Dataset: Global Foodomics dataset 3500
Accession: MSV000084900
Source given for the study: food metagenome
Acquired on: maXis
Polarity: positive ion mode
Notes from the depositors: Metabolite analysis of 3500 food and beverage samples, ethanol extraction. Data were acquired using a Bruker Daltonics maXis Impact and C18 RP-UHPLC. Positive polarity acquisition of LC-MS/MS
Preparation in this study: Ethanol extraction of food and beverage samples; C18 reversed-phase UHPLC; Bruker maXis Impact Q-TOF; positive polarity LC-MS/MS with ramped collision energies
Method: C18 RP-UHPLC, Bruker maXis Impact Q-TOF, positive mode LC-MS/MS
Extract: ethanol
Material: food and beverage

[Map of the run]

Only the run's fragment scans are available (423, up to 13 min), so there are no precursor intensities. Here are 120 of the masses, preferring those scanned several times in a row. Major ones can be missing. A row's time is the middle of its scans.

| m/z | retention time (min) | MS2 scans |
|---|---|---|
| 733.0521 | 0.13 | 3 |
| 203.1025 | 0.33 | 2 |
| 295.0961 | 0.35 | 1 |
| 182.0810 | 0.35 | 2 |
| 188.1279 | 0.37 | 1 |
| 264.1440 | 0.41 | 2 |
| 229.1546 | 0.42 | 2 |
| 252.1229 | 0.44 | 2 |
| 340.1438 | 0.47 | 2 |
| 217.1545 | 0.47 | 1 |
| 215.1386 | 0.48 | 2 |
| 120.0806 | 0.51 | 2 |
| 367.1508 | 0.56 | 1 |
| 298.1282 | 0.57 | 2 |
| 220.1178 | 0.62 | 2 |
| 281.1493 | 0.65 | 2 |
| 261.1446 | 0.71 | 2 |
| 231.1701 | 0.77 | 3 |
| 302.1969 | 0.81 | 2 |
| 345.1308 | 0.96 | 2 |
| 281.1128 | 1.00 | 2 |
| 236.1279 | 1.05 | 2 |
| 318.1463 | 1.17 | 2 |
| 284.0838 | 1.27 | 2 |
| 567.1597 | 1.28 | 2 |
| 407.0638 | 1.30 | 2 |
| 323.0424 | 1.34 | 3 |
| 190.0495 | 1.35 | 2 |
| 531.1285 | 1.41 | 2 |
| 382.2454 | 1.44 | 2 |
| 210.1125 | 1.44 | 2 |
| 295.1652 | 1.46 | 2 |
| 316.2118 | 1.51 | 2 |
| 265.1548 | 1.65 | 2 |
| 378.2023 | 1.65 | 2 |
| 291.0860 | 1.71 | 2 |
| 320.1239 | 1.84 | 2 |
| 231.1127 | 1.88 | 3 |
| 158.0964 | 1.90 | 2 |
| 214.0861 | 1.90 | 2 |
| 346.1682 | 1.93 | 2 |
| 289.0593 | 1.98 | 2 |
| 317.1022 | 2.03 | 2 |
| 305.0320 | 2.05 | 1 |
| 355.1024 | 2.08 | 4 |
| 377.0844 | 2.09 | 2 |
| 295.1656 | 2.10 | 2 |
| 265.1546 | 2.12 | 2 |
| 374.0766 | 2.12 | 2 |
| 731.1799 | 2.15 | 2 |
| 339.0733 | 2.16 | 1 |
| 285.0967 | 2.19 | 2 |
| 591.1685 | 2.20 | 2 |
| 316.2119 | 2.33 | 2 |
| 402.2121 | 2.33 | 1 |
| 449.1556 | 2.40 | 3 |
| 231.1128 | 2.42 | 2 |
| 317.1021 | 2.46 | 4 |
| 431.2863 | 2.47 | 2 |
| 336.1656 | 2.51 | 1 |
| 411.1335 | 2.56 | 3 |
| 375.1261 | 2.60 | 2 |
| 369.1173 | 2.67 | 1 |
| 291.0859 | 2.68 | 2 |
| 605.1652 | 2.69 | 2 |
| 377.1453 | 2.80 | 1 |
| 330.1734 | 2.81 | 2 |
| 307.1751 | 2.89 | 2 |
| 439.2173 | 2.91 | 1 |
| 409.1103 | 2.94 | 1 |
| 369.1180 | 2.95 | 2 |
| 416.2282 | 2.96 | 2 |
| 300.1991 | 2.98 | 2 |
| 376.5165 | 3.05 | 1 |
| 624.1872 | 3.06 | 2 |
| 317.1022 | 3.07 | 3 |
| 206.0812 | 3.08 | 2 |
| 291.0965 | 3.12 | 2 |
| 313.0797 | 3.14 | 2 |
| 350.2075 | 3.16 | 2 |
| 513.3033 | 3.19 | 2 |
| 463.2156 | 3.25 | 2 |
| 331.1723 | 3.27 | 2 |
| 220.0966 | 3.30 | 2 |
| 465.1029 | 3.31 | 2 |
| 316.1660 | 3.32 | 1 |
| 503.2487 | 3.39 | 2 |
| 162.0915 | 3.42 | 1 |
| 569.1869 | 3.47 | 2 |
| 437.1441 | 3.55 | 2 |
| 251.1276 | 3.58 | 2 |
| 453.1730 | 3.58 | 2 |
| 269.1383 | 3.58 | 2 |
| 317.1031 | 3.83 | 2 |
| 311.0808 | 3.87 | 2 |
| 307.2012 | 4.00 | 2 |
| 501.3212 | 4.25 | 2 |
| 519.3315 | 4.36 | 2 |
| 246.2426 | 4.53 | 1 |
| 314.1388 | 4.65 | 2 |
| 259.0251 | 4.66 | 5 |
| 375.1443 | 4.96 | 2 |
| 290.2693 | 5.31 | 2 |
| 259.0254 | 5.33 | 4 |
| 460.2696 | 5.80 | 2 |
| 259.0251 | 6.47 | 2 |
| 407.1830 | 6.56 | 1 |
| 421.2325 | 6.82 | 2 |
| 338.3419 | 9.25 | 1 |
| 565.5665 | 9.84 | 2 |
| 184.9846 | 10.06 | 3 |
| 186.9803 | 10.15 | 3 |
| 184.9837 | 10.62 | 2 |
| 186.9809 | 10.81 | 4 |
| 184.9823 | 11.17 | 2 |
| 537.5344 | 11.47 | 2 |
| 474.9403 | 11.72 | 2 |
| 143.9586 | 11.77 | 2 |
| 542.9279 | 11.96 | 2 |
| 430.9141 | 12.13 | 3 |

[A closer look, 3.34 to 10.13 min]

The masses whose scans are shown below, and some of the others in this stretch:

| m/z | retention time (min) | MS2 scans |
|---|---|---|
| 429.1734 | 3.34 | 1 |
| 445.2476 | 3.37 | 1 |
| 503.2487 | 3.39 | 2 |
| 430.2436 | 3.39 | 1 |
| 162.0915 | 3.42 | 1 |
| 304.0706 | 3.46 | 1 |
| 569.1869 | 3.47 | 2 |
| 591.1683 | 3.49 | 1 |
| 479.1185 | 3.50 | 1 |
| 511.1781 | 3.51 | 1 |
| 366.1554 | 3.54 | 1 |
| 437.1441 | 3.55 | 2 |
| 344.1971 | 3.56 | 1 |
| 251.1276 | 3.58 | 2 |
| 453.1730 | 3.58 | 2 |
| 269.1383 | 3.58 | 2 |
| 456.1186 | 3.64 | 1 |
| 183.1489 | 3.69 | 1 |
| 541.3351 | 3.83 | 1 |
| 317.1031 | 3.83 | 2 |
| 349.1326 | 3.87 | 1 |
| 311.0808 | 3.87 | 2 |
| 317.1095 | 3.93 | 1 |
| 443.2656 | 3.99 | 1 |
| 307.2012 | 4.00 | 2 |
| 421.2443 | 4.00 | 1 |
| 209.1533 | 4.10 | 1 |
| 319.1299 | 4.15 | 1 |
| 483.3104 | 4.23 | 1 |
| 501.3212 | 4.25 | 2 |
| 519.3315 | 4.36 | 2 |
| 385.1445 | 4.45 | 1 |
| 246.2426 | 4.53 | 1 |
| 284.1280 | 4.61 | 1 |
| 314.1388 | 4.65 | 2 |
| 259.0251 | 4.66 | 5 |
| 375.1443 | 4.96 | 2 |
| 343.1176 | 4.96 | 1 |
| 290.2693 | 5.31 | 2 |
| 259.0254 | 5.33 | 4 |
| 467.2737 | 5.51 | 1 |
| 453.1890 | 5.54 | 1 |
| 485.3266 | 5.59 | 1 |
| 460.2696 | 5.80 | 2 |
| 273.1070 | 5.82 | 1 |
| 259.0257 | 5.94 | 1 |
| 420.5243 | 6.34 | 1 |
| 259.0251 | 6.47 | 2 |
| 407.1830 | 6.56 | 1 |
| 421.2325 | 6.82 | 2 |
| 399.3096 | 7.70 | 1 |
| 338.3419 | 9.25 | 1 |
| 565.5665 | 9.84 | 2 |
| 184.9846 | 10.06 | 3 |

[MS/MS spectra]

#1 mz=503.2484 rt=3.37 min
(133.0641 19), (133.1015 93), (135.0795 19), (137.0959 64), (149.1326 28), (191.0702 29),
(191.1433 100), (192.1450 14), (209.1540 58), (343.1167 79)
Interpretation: C24H39O11+; most likely C24H38O11 as [M+H]+. No structure assigned.
Peak formulas, by exact mass: 209.1540 = C13H21O2+; 191.1433 = C13H19O+; 191.0702 = C11H11O3+; 149.1326 = C11H17+; 137.0959 = C9H13O+; 135.0795 = C9H11O+; 133.1015 = C10H13+; 133.0641 = C9H9O+

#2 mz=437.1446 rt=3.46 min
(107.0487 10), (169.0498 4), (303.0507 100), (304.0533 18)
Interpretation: Likely Phloridzin, O=C(CCc1ccc(O)cc1)c1c(O)cc(O)cc1OC1OC(CO)C(O)C(O)C1O or a close isomer (C21H24O10, [M+H]+).
Peak formulas, by exact mass: 303.0507 = C15H11O7+; 107.0487 = C7H7O+
Candidates for C21H24O10 [M+H]+, with the chance of each: Phloridzin, O=C(CCc1ccc(O)cc1)c1c(O)cc(O)cc1OC1OC(CO)C(O)C(O)C1O 0.39; Trilobatin, O=C(CCc1ccc(O)cc1)c1c(O)cc(OC2OC(CO)C(O)C(O)C2O)cc1O 0.10; other 0.51

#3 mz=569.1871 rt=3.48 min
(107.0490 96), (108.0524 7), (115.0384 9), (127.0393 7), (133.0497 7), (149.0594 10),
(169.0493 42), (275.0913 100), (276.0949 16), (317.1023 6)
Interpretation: C26H33O14+; most likely C26H32O14 as [M+H]+. No structure assigned.
Peak formulas, by exact mass: 317.1023 = C17H17O6+; 275.0913 = C15H15O5+; 169.0493 = C8H9O4+; 149.0594 = C9H9O2+; 133.0497 = C5H9O4+; 127.0393 = C6H7O3+; 115.0384 = C5H7O3+; 107.0490 = C7H7O+

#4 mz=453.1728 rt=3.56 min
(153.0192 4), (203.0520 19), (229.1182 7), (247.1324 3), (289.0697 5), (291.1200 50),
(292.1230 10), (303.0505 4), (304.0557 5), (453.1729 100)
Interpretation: C20H30NaO10+; most likely C20H30O10 as [M+Na]+. No structure assigned.
Peak formulas, by exact mass: 453.1729 = C20H30NaO10+ (precursor); 291.1200 = C14H20NaO5+; 247.1324 = C15H19O3+; 203.0520 = C6H12NaO6+

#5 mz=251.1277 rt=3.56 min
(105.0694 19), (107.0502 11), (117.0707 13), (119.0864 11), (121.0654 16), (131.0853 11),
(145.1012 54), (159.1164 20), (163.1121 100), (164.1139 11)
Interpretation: C14H19O4+; most likely C14H18O4 as [M+H]+. No structure assigned.
Peak formulas, by exact mass: 163.1121 = C11H15O+; 159.1164 = C12H15+; 145.1012 = C11H13+; 131.0853 = C10H11+; 121.0654 = C8H9O+; 105.0694 = C8H9+

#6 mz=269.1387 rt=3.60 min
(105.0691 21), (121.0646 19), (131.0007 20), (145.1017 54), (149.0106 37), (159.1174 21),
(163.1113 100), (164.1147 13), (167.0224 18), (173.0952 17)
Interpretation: C14H21O5+; most likely C14H20O5 as [M+H]+. No structure assigned.
Peak formulas, by exact mass: 173.0952 = C12H13O+; 163.1113 = C11H15O+; 159.1174 = C12H15+; 145.1017 = C11H13+; 121.0646 = C8H9O+; 105.0691 = C8H9+

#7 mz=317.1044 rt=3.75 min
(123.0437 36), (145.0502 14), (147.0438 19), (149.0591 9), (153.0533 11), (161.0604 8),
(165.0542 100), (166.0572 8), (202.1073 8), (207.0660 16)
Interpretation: C17H17O6+; most likely C17H16O6 as [M+H]+. No structure assigned.
Peak formulas, by exact mass: 165.0542 = C9H9O3+; 161.0604 = C10H9O2+; 149.0591 = C9H9O2+; 147.0438 = C9H7O2+; 145.0502 = C6H9O4+; 123.0437 = C7H7O2+

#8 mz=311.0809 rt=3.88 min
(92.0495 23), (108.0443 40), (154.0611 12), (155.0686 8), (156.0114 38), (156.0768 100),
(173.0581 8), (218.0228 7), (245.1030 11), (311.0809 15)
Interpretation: [M+H]+ of C12H14N4O4S, probably Sulfadimethoxine, COc1cc(NS(=O)(=O)c2ccc(N)cc2)nc(OC)n1.
Peak formulas, by exact mass: 311.0809 = C12H15N4O4S+ (precursor); 245.1030 = C12H13N4O2+; 218.0228 = C6H8N3O4S+ (piece *S(=O)(=O)Nc1cc(OC)nc(OC)n1); 156.0768 = C6H10N3O2+ (piece *Nc1cc(OC)nc(OC)n1); 156.0114 = C6H6NO2S+ (piece *S(=O)(=O)c1ccc(N)cc1); 154.0611 = C6H8N3O2+ (piece *Nc1cc(OC)nc(OC)n1); 108.0443 = C6H6NO+; 92.0495 = C6H6N+ (piece *c1ccc(N)cc1)
Candidates for C12H14N4O4S [M+H]+, with the chance of each: Sulfadimethoxine, COc1cc(NS(=O)(=O)c2ccc(N)cc2)nc(OC)n1 0.79; sulphamoprine, COc1cc(OC)nc(NS(=O)(=O)c2ccc(N)cc2)n1 0.09; Sulfadoxine, COc1ncnc(NS(=O)(=O)c2ccc(N)cc2)c1OC 0.05; other 0.07

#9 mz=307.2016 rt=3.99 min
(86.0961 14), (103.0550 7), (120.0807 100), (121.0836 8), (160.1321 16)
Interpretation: C17H27N2O3+; most likely C17H26N2O3 as [M+H]+. No structure assigned. Likely class: Carboxylic acids and derivatives.
Peak formulas, by exact mass: 160.1321 = C8H18NO2+; 120.0807 = C8H10N+; 103.0550 = C8H7+; 86.0961 = C5H12N+
Candidates for C17H26N2O3 [M+H]+, with the chance of each: CCOC(=O)C(CC(C)C)NC(=O)C(N)Cc1ccccc1 (in silico) 0.20; other 0.80

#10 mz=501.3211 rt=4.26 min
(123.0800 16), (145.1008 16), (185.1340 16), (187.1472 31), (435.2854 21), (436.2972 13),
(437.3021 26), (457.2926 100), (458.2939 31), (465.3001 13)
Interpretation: C30H45O6+; most likely C30H44O6 as [M+H]+. No structure assigned.
Peak formulas, by exact mass: 465.3001 = C30H41O4+; 457.2926 = C28H41O5+; 436.2972 = C29H40O3+•; 187.1472 = C14H19+; 145.1008 = C11H13+; 123.0800 = C8H11O+

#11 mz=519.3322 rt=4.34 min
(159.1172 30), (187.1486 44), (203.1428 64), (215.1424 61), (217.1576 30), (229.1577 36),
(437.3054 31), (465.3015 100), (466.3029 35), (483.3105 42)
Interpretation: C30H47O7+; most likely C30H46O7 as [M+H]+. No structure assigned.
Peak formulas, by exact mass: 483.3105 = C30H43O5+; 437.3054 = C29H41O3+; 229.1577 = C16H21O+; 217.1576 = C15H21O+; 215.1424 = C15H19O+; 203.1428 = C14H19O+; 187.1486 = C14H19+; 159.1172 = C12H15+

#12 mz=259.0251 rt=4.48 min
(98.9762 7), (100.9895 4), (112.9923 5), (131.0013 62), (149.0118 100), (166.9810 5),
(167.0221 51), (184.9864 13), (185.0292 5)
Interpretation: Likely metal adduct ion.

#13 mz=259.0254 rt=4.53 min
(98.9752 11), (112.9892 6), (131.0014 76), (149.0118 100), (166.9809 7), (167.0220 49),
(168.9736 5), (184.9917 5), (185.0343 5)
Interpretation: Likely metal adduct ion.

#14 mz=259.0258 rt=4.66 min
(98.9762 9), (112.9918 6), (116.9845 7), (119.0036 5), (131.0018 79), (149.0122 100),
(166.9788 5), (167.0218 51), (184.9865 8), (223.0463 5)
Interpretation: Likely metal adduct ion.

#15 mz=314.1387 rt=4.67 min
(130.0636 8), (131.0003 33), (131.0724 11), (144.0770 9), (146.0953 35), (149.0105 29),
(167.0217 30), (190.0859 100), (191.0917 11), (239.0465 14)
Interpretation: C18H20NO4+; most likely C18H19NO4 as [M+H]+. No structure assigned.
Peak formulas, by exact mass: 190.0859 = C11H12NO2+; 167.0217 = C7H5NO4+•; 146.0953 = C10H12N+; 131.0724 = C9H9N+•

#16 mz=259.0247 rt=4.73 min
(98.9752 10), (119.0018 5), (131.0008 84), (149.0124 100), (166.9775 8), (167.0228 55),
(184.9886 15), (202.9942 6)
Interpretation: Likely metal adduct ion.

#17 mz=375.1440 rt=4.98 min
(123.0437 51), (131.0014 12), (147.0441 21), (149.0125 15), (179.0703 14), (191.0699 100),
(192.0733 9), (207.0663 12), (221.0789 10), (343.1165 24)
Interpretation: C20H23O7+; most likely C20H22O7 as [M+H]+. No structure assigned.
Peak formulas, by exact mass: 343.1165 = C19H19O6+; 191.0699 = C11H11O3+; 179.0703 = C10H11O3+; 147.0441 = C9H7O2+; 123.0437 = C7H7O2+

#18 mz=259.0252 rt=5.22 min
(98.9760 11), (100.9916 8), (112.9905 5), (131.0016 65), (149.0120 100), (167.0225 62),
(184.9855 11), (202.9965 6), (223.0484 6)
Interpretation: Likely metal adduct ion.

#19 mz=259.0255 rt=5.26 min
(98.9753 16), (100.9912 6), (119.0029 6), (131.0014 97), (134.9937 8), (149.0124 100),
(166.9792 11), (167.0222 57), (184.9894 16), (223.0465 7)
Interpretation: Likely metal adduct ion.

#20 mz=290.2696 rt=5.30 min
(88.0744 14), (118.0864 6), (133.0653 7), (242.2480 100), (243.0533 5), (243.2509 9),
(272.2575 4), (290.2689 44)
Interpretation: C16H36NO3+; most likely C16H35NO3 as [M+H]+. No structure assigned.
Peak formulas, by exact mass: 290.2689 = C16H36NO3+ (precursor); 272.2575 = C16H34NO2+; 242.2480 = C15H32NO+; 118.0864 = C5H12NO2+
Candidates for C16H35NO3 [M+H]+, with the chance of each: N,N-bis(2-hydroxyethyl)dodecan-1-amine oxide, CCCCCCCCCCCC[N+]([O-])(CCO)CCO 0.46; other 0.54

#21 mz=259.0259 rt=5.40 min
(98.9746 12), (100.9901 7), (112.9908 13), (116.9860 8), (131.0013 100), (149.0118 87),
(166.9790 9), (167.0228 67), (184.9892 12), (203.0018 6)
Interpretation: Likely metal adduct ion.

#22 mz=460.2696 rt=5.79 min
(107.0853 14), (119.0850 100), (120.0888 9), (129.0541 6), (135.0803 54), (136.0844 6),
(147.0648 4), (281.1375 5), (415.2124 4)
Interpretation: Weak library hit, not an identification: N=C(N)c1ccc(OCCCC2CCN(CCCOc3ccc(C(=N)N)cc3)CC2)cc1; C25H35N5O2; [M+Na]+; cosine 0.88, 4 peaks. No confident formula. Fragments with one fitting formula: 135.0803 C9H11O+, 129.0541 C6H9O3+, 119.0850 C9H11+, 107.0853 C8H11+.

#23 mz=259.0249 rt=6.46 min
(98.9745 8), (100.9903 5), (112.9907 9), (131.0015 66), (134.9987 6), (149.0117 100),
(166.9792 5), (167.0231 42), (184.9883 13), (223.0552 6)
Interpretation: Likely metal adduct ion.

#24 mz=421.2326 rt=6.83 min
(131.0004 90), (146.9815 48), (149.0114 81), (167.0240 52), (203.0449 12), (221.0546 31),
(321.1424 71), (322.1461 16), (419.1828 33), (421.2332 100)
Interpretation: The ion is C18H39NaO7P+. A better scan would help confirm this.

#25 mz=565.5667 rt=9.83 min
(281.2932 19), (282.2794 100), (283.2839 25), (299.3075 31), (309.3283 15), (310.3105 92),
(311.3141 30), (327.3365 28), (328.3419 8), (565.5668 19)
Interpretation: Best ion formula, uncertain: C36H73N2O2+. This spectrum alone may not be enough to confirm it.
Peak formulas, by exact mass: 565.5668 = C36H73N2O2+ (precursor); 327.3365 = C20H43N2O+; 310.3105 = C20H40NO+; 282.2794 = C18H36NO+
Candidates for C36H72N2O2 [M+H]+, with the chance of each: N-[2-(hexadecanoylamino)ethyl]octadecanamide, CCCCCCCCCCCCCCCCCC(=O)NCCNC(=O)CCCCCCCCCCCCCCC 0.11; CCCCCCCCCCCCCCCC(=O)NCCN(CC)C(=O)CCCCCCCCCCCCCCC (in silico) 0.05; other 0.84

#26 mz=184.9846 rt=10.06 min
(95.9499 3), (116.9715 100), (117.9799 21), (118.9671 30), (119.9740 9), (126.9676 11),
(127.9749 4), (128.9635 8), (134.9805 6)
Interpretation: Likely inorganic or metal-containing ion.

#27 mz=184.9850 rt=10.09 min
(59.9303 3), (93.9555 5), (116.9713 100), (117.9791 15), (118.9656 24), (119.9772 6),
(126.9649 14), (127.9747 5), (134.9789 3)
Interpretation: Likely inorganic or metal-containing ion.

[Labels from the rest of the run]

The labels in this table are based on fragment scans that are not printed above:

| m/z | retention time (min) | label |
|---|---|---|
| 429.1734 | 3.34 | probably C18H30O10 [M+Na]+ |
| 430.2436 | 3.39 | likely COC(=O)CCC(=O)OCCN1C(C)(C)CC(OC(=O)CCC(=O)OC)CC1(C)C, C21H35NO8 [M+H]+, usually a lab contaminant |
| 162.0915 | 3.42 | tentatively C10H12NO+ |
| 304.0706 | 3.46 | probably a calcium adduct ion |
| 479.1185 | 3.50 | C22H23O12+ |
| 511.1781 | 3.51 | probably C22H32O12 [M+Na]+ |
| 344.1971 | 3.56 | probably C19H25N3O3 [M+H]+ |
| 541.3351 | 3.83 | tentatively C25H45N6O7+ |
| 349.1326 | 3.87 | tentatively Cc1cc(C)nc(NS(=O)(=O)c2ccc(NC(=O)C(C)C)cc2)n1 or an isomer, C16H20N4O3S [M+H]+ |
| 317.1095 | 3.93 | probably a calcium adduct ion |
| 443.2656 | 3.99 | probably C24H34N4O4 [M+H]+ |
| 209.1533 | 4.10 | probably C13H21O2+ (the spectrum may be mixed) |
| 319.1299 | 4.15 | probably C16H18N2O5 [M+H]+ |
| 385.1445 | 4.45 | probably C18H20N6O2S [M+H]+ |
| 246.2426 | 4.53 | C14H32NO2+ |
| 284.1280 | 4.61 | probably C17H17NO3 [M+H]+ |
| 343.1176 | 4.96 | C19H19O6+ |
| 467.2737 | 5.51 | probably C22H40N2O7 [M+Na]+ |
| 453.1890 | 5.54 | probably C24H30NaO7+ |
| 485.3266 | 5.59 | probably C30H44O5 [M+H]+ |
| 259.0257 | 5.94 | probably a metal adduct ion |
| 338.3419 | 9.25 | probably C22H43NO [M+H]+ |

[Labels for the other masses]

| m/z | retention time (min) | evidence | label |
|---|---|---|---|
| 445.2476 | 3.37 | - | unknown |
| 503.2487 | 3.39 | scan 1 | probably C24H38O11 [M+H]+ |
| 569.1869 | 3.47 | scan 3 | probably C26H32O14 [M+H]+ |
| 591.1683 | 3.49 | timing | probably [M+Na]+ of the molecule that gives 569.1869 (C26H32O14) |
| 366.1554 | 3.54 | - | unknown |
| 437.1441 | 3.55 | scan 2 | likely Phloridzin or an isomer, C21H24O10 [M+H]+ |
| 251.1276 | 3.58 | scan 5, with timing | probably [M+H-H2O]+ of the molecule that gives 269.1383 (C14H20O5) |
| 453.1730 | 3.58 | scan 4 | probably C20H30O10 [M+Na]+ |
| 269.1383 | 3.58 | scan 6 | probably C14H20O5 [M+H]+ |
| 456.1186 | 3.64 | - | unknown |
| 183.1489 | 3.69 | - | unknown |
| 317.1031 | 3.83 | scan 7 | probably C17H16O6 [M+H]+ |
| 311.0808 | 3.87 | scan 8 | likely Sulfadimethoxine, C12H14N4O4S [M+H]+, often an added standard |
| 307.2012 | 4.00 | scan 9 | probably C17H26N2O3 [M+H]+ |
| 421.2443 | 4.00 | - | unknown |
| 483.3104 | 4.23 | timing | probably [M+H-H2O]+ of the molecule that gives 501.3212 (C30H44O6) |
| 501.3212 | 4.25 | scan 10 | probably C30H44O6 [M+H]+ |
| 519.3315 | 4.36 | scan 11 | probably C30H46O7 [M+H]+ |
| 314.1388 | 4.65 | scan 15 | probably C18H19NO4 [M+H]+ |
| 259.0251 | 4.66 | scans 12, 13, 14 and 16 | probably a metal adduct ion |
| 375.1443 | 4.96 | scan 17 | probably C20H22O7 [M+H]+ |
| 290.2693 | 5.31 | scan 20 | probably C16H35NO3 [M+H]+ |
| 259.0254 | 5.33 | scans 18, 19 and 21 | probably a metal adduct ion |
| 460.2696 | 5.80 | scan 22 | unknown |
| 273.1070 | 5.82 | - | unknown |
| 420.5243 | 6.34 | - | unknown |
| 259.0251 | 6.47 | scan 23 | probably a metal adduct ion |
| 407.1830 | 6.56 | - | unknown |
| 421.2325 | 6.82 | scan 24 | probably C18H39NaO7P+ |
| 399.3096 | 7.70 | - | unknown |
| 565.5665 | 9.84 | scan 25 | tentatively C36H73N2O2+ |
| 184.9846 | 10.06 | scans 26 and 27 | probably an inorganic or metal-containing ion |

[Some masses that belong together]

- At 3.47 min, 2 masses probably come from one molecule, C26H32O14: 569.1869 [M+H]+ and 591.1683 [M+Na]+.
- At 3.58 min, 2 masses probably come from one molecule, C14H20O5: 269.1383 [M+H]+ and 251.1276 [M+H-H2O]+.
- At 4.25 min, 2 masses probably come from one molecule, C30H44O6: 501.3212 [M+H]+ and 483.3104 [M+H-H2O]+.